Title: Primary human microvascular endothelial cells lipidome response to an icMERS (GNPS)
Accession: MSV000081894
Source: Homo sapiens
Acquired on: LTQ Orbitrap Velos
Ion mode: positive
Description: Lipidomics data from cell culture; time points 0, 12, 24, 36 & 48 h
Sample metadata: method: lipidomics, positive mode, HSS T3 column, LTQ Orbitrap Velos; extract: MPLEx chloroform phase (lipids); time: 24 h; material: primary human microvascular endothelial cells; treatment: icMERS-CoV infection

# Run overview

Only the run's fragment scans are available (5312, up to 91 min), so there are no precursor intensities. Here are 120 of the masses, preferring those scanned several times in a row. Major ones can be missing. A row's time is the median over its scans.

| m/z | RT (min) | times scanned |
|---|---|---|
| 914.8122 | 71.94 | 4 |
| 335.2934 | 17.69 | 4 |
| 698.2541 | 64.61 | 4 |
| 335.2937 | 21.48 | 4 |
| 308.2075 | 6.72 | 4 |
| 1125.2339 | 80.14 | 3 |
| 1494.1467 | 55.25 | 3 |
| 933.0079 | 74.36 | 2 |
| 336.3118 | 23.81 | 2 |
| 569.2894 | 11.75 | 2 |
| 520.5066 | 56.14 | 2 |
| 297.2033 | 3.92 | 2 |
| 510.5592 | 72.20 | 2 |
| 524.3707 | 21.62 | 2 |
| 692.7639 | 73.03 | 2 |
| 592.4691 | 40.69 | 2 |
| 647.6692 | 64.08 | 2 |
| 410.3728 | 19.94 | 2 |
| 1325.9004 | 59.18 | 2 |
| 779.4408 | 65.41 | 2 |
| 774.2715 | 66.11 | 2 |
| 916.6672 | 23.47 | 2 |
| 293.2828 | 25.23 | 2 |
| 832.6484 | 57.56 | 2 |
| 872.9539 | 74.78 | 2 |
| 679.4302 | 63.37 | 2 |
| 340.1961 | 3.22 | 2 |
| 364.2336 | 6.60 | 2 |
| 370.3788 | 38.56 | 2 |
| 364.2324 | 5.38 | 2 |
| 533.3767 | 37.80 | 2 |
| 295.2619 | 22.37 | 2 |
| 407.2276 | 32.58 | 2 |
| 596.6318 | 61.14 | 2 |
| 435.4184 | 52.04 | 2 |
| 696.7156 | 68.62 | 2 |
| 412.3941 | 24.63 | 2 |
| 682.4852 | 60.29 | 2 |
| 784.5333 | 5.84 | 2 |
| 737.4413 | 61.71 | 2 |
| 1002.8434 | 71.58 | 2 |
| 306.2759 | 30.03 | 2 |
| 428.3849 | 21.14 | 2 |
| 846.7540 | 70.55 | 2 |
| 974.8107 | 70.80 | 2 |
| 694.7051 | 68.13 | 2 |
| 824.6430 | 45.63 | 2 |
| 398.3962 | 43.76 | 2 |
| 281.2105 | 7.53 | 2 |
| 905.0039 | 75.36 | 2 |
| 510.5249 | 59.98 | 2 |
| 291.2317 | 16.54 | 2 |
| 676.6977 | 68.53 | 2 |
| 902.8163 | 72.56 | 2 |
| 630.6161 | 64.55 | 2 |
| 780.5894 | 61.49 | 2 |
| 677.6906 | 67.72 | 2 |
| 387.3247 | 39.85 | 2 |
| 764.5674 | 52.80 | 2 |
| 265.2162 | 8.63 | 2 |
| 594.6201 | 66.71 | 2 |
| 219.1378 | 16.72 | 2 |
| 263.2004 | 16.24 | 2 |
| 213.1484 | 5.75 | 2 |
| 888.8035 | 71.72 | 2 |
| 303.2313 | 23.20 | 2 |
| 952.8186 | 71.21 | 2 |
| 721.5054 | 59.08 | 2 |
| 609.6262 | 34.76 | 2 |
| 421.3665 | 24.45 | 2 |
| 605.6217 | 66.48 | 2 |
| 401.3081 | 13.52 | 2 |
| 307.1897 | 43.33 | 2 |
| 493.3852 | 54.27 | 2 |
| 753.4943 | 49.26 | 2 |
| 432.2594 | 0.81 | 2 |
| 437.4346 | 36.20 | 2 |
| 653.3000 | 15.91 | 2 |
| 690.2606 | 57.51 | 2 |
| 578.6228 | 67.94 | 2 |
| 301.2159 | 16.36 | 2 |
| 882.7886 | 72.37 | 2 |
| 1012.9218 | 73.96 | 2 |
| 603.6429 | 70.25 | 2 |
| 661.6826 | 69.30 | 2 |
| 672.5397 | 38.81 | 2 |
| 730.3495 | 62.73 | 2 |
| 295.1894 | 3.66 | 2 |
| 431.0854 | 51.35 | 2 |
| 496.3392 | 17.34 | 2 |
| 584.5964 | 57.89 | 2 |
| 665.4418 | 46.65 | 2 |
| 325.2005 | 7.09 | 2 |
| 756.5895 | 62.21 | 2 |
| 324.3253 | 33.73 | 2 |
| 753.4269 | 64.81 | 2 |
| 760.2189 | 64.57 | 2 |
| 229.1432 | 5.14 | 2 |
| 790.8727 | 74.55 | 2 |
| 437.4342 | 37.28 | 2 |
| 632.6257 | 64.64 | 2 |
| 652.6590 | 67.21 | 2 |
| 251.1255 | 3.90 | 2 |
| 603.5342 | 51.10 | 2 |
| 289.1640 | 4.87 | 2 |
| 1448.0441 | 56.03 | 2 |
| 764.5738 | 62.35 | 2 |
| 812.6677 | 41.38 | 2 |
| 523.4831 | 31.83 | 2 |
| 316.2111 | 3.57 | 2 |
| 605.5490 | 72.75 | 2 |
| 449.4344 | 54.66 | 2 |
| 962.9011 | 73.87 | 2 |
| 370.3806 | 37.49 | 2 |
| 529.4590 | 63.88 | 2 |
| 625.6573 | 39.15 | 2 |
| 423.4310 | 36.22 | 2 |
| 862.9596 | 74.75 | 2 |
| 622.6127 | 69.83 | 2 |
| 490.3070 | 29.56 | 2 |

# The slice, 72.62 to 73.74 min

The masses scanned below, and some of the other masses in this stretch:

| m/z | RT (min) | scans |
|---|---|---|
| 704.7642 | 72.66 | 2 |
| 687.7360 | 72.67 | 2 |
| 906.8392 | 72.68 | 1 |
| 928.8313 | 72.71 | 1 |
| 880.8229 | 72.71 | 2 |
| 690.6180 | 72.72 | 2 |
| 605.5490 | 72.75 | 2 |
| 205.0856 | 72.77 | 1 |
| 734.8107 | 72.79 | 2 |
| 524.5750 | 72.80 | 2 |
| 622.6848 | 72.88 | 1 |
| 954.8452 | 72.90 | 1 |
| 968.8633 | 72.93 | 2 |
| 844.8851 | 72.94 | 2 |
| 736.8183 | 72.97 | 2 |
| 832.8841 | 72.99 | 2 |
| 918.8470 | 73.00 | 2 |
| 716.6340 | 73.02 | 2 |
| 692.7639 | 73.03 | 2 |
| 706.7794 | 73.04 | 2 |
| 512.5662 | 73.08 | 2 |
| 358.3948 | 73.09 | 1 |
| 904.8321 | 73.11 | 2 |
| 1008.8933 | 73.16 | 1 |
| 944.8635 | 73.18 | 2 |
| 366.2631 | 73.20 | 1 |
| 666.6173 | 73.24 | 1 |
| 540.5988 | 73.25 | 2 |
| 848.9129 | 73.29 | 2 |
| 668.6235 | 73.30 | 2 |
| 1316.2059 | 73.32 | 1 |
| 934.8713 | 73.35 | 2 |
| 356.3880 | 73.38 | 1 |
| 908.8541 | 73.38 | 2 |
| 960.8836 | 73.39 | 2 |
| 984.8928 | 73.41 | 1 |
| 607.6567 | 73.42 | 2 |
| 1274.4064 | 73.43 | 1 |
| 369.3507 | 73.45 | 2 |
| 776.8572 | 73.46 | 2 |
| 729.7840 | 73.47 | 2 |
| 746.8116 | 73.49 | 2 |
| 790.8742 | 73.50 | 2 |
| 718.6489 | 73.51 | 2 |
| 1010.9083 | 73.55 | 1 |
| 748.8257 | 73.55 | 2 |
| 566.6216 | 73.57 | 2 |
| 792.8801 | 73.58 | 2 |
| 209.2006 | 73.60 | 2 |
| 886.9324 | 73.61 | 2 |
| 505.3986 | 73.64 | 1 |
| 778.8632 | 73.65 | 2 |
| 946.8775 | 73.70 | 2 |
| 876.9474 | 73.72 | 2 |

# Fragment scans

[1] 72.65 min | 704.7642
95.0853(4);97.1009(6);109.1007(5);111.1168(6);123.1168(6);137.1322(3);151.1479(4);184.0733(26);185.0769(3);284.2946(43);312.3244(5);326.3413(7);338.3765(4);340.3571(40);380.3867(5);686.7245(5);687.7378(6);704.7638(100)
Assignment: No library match. Formula: undetermined. Precursor loses NH3 to 687.7378. By mass alone: 151.1479 C11H19+, 137.1322 C10H17+, 123.1168 C9H15+, 111.1168 C8H15+, 109.1007 C8H13+, 97.1009 C7H13+, 95.0853 C7H11+.

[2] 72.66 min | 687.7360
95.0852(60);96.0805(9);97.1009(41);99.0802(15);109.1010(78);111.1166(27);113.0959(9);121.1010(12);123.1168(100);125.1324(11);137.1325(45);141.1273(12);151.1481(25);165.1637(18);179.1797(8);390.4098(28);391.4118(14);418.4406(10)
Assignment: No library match. Formula candidates: C48H95O+ 0.58. If right, neutral C48H94O, [M+H]+. Assuming C48H95O+: assigned ions: 179.1797 C13H23+, 165.1637 C12H21+, 151.1481 C11H19+, 141.1273 C9H17O+, 137.1325 C10H17+, 125.1324 C9H17+, 123.1168 C9H15+, 121.1010 C9H13+, 113.0959 C7H13O+, 111.1166 C8H15+, 109.1010 C8H13+, 99.0802 C6H11O+, 97.1009 C7H13+, 95.0852 C7H11+.

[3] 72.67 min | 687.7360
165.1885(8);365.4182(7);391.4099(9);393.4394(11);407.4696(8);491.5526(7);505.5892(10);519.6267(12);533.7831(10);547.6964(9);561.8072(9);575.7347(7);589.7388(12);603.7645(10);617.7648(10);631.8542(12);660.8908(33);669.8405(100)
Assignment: Likely inorganic or metal-containing ion. (p = 0.65)

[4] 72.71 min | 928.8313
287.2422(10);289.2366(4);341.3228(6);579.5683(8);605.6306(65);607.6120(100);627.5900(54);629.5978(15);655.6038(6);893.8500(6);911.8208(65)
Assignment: Ion formula C59H110NO6+; adduct and structure open.

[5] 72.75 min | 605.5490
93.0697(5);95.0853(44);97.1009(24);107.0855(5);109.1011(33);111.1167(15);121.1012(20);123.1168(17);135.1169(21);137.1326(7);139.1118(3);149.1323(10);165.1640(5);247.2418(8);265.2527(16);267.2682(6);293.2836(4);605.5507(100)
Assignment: Ion formula C39H73O4+; adduct and structure open. (p = 0.96). Class: Glycerolipids.
Annotated peaks: m/z 93.0697 C7H9+; m/z 95.0853 C7H11+; m/z 97.1009 C7H13+; m/z 107.0855 C8H11+; m/z 109.1011 C8H13+; m/z 111.1167 C8H15+; m/z 121.1012 C9H13+; m/z 123.1168 C9H15+; m/z 135.1169 C10H15+; m/z 137.1326 C10H17+; m/z 139.1118 C9H15O+; m/z 149.1323 C11H17+; m/z 165.1640 C12H21+; m/z 247.2418 C18H31+; m/z 265.2527 C18H33O+; m/z 267.2682 C18H35O+; m/z 293.2836 C20H37O+; m/z 605.5507 precursor

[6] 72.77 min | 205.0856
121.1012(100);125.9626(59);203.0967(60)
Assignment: Tentative composition C12H13O3+.

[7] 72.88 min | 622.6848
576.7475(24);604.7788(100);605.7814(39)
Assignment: Tentative composition C42H88NO+.

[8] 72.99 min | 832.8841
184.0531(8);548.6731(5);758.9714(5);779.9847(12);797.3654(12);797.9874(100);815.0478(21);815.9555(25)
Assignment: Tentative composition C56H114NO2+. A better scan would help confirm this. Some main peaks are unassigned, so the spectrum may be mixed.

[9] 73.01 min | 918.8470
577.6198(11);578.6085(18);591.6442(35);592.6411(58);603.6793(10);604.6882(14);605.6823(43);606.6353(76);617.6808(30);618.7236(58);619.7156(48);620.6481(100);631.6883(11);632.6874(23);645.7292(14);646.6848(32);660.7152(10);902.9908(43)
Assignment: Ion formula C58H112NO6+; adduct and structure open. (p = 0.91). Class: Glycerolipids.
Annotated peaks: m/z 591.6442 C41H83O+; m/z 592.6411 C40H82NO+; m/z 603.6793 C43H87+; m/z 645.7292 C46H93+; m/z 646.6848 C44H88NO+

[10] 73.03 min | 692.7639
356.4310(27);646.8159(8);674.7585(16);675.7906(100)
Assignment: Likely inorganic or metal-containing ion. A better scan would help confirm this. (p = 0.77)

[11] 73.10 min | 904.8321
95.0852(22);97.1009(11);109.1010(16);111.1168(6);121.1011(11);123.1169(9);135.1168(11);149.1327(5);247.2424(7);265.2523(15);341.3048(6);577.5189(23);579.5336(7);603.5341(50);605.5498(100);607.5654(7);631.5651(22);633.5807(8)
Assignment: Lipid: TG 54:2 (C57H106O6, [M+NH4]+). Only the total of carbons and double bonds is known.
Annotated peaks: m/z 95.0852 C7H11+; m/z 97.1009 C7H13+; m/z 109.1010 C8H13+; m/z 111.1168 C8H15+; m/z 121.1011 C9H13+; m/z 123.1169 C9H15+; m/z 135.1168 C10H15+; m/z 149.1327 C11H17+; m/z 247.2424 C18H31+; m/z 265.2523 C18H33O+; m/z 341.3048 C21H41O3+; m/z 577.5189 C37H69O4+; m/z 579.5336 C37H71O4+; m/z 603.5341 C39H71O4+; m/z 605.5498 C39H73O4+; m/z 607.5654 C39H75O4+; m/z 631.5651 C41H75O4+; m/z 633.5807 C41H77O4+

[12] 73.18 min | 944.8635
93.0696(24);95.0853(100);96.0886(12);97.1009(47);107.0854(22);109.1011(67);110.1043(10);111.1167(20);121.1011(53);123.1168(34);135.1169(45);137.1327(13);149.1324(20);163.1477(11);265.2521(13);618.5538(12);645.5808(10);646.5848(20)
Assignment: Ion C60H114NO6+, likely [M+NH4]+ of C60H110O6; structure open. (p = 0.96).
Annotated peaks: m/z 93.0696 C7H9+; m/z 95.0853 C7H11+; m/z 97.1009 C7H13+; m/z 107.0854 C8H11+; m/z 109.1011 C8H13+; m/z 111.1167 C8H15+; m/z 121.1011 C9H13+; m/z 123.1168 C9H15+; m/z 135.1169 C10H15+; m/z 137.1327 C10H17+; m/z 149.1324 C11H17+; m/z 163.1477 C12H19+; m/z 265.2521 C18H33O+; m/z 645.5808 C42H77O4+

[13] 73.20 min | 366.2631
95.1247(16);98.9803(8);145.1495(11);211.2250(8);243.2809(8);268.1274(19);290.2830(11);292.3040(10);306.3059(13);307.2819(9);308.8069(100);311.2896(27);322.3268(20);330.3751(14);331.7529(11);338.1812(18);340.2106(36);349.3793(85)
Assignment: Tentative composition C21H36NO4+.

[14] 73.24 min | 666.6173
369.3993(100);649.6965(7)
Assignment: Ion formula C45H80NO2+; adduct and structure open. A better scan would help confirm this.

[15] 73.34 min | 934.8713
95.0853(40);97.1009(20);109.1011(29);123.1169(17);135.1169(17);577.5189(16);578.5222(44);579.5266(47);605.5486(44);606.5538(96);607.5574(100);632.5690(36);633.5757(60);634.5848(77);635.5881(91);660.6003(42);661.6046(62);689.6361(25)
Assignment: Tentative composition C59H114NO6+. The selected precursor is its M+2 isotope peak.

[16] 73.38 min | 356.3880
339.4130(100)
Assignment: Ion formula C23H50NO+; adduct and structure open. A better scan would help confirm this. Some main peaks are unassigned, so the spectrum may be mixed.

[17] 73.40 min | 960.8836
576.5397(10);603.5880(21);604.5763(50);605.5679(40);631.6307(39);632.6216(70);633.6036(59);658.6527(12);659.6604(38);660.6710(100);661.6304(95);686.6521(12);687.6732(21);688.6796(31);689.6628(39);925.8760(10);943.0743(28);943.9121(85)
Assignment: Ion formula C61H116NO6+; adduct and structure open. The selected precursor is its M+2 isotope peak.

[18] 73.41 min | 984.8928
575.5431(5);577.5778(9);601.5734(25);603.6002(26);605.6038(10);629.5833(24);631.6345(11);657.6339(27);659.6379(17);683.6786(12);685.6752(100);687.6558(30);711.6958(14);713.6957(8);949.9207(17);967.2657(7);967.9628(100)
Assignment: Tentative composition C63H118NO6+.

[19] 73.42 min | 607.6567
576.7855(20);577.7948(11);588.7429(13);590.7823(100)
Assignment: Likely inorganic or metal-containing ion. (p = 0.65)

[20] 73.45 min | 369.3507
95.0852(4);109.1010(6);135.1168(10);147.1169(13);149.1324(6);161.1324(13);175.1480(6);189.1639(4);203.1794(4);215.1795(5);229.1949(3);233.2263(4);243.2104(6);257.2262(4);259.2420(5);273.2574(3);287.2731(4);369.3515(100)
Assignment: Ion formula C27H45+; adduct and structure open. (p = 1.00). Class: Steroids and steroid derivatives.
Annotated peaks: m/z 95.0852 C7H11+; m/z 109.1010 C8H13+; m/z 135.1168 C10H15+; m/z 147.1169 C11H15+; m/z 149.1324 C11H17+; m/z 161.1324 C12H17+; m/z 175.1480 C13H19+ loss of C14H26; m/z 189.1639 C14H21+ loss of C13H24; m/z 203.1794 C15H23+ loss of C12H22; m/z 215.1795 C16H23+ loss of C11H22; m/z 229.1949 C17H25+ loss of C10H20; m/z 233.2263 C17H29+ loss of C10H16; m/z 243.2104 C18H27+ loss of C9H18; m/z 257.2262 C19H29+ loss of C8H16; m/z 259.2420 C19H31+ loss of C8H14; m/z 273.2574 C20H33+ loss of C7H12; m/z 287.2731 C21H35+ loss of C6H10; m/z 369.3515 precursor

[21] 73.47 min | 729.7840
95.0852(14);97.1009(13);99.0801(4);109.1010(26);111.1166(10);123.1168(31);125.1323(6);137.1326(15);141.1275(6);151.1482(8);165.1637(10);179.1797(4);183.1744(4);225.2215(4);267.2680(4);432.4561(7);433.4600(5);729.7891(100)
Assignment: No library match. Formula candidates: C51H101O+ 0.90. If right, neutral C51H100O, [M+H]+. Assuming C51H101O+: assigned ions: 267.2680 C18H35O+, 225.2215 C15H29O+, 183.1744 C12H23O+, 179.1797 C13H23+, 165.1637 C12H21+, 151.1482 C11H19+, 141.1275 C9H17O+, 137.1326 C10H17+, 125.1323 C9H17+, 123.1168 C9H15+, 111.1166 C8H15+, 109.1010 C8H13+, 99.0801 C6H11O+, 97.1009 C7H13+, 95.0852 C7H11+.

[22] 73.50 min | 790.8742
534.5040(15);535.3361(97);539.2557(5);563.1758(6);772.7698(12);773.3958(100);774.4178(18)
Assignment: Tentative composition C54H112NO+. A better scan would help confirm this.

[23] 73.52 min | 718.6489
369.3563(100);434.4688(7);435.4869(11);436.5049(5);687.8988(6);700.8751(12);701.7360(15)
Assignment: Tentative composition C49H84NO2+. Some main peaks are unassigned, so the spectrum may be mixed.

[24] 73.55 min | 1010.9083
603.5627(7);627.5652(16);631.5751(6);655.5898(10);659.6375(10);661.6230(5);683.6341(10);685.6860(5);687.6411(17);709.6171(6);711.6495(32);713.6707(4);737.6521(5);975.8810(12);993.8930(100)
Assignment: Tentative composition C65H120NO6+.

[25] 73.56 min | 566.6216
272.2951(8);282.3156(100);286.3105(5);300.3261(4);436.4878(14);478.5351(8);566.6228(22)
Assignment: Ion formula C38H80NO+; adduct and structure open. (p = 0.98). Class: Organonitrogen compounds.
Annotated peaks: m/z 272.2951 C17H38NO+; m/z 282.3156 C19H40N+; m/z 286.3105 C18H40NO+; m/z 300.3261 C19H42NO+; m/z 436.4878 C30H62N+ loss of C8H18O; m/z 478.5351 C33H68N+ loss of C5H12O; m/z 566.6228 precursor

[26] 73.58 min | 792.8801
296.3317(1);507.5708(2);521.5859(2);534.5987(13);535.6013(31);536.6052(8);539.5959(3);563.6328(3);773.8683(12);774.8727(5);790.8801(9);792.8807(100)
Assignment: Tentative composition C54H112NO+. The selected precursor is its M+2 isotope peak.

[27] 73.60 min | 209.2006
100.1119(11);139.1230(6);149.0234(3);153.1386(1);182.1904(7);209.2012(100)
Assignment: Ion C13H25N2+, likely [M+H]+ of C13H24N2; structure open. (p = 0.74).
Annotated peaks: m/z 100.1119 C6H14N+ loss of C7H11N; m/z 139.1230 C8H15N2+ loss of C5H10; m/z 153.1386 C9H17N2+ loss of C4H8; m/z 182.1904 C12H24N+ loss of HCN; m/z 209.2012 precursor
Possible structures for C13H24N2 [M+H]+ (probability): 0.07 2-(azepan-1-yl)-2,3-dimethylpentanenitrile, CCC(C)C(C)(C#N)N1CCCCCC1; 0.05 2-(2,2-dimethyl-1-pentylpyrrolidin-3-yl)acetonitrile, CCCCCN1CCC(CC#N)C1(C)C; 0.04 6,6-dimethyl-1-(3-methylbutyl)piperidine-3-carbonitrile, CC(C)CCN1CC(C#N)CCC1(C)C; 0.03 4,4-dimethyl-1-pentylpiperidine-3-carbonitrile, CCCCCN1CCC(C)(C)C(C#N)C1; 0.81 something else

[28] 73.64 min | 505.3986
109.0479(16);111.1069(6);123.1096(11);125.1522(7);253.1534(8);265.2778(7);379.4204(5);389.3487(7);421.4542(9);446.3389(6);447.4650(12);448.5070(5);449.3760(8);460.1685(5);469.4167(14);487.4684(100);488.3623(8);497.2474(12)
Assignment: Tentative composition C30H53N2O4+. A better scan would help confirm this.

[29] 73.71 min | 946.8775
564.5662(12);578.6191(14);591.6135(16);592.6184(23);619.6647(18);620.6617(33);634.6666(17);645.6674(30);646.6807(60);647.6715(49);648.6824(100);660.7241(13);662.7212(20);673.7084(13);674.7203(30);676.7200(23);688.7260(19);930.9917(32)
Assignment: Tentative composition C60H116NO6+.

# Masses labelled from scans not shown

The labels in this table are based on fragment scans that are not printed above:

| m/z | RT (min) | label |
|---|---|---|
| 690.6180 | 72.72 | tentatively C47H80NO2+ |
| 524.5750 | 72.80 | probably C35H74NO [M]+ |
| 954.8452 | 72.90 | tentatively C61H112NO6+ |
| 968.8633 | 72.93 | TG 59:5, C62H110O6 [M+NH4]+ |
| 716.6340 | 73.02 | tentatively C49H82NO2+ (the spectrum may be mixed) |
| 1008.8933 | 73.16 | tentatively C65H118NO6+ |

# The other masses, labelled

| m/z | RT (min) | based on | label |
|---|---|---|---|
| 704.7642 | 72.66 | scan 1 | not assigned |
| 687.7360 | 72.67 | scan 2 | not assigned |
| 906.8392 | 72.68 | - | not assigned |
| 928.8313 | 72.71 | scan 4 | probably C59H110NO6+ |
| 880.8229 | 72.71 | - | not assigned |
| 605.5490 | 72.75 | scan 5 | C39H73O4+ |
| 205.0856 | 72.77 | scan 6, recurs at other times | tentatively C12H13O3+ (perhaps background, or a peak's tail) |
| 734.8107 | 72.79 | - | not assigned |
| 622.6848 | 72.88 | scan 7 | tentatively C42H88NO+ |
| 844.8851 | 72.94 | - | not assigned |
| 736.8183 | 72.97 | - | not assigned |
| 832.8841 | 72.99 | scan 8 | tentatively C56H114NO2+ (the spectrum may be mixed) |
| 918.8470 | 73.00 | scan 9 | C58H112NO6+ |
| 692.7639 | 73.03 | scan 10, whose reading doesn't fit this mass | not assigned |
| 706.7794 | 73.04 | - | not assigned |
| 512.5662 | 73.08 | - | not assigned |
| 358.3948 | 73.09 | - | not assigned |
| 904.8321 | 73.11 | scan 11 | TG 54:2, C57H106O6 [M+NH4]+ |
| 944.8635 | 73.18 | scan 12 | probably C60H110O6 [M+NH4]+ |
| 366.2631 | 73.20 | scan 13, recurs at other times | tentatively C21H36NO4+ (perhaps background, or a peak's tail) |
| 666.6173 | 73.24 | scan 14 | probably C45H80NO2+ |
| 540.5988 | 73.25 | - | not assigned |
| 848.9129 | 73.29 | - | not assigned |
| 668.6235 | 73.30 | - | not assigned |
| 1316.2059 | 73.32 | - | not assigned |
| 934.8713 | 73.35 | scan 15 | perhaps an isotope peak of C59H114NO6+ |
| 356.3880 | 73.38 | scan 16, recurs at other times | probably C23H50NO+ (the spectrum may be mixed) (perhaps background, or a peak's tail) |
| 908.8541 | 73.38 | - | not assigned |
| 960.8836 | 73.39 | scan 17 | perhaps an isotope peak of C61H116NO6+ |
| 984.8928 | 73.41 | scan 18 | tentatively C63H118NO6+ |
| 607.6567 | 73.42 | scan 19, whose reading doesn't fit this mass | not assigned |
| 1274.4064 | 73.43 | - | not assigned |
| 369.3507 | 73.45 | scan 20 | C27H45+ |
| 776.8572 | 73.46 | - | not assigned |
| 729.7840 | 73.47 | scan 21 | not assigned |
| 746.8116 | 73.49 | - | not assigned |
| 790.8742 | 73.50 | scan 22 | tentatively C54H112NO+ |
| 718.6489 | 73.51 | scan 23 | tentatively C49H84NO2+ (the spectrum may be mixed) |
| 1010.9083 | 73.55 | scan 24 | tentatively C65H120NO6+ |
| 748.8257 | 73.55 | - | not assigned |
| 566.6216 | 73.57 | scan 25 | C38H80NO+ |
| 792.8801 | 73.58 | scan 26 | perhaps an isotope peak of C54H112NO+ |
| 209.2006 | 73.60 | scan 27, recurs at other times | probably C13H24N2 [M+H]+ (perhaps background, or a peak's tail) |
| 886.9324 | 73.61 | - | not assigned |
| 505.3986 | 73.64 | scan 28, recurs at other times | tentatively C30H53N2O4+ (perhaps background, or a peak's tail) |
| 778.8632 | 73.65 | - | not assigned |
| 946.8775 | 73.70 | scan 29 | tentatively C60H116NO6+ |
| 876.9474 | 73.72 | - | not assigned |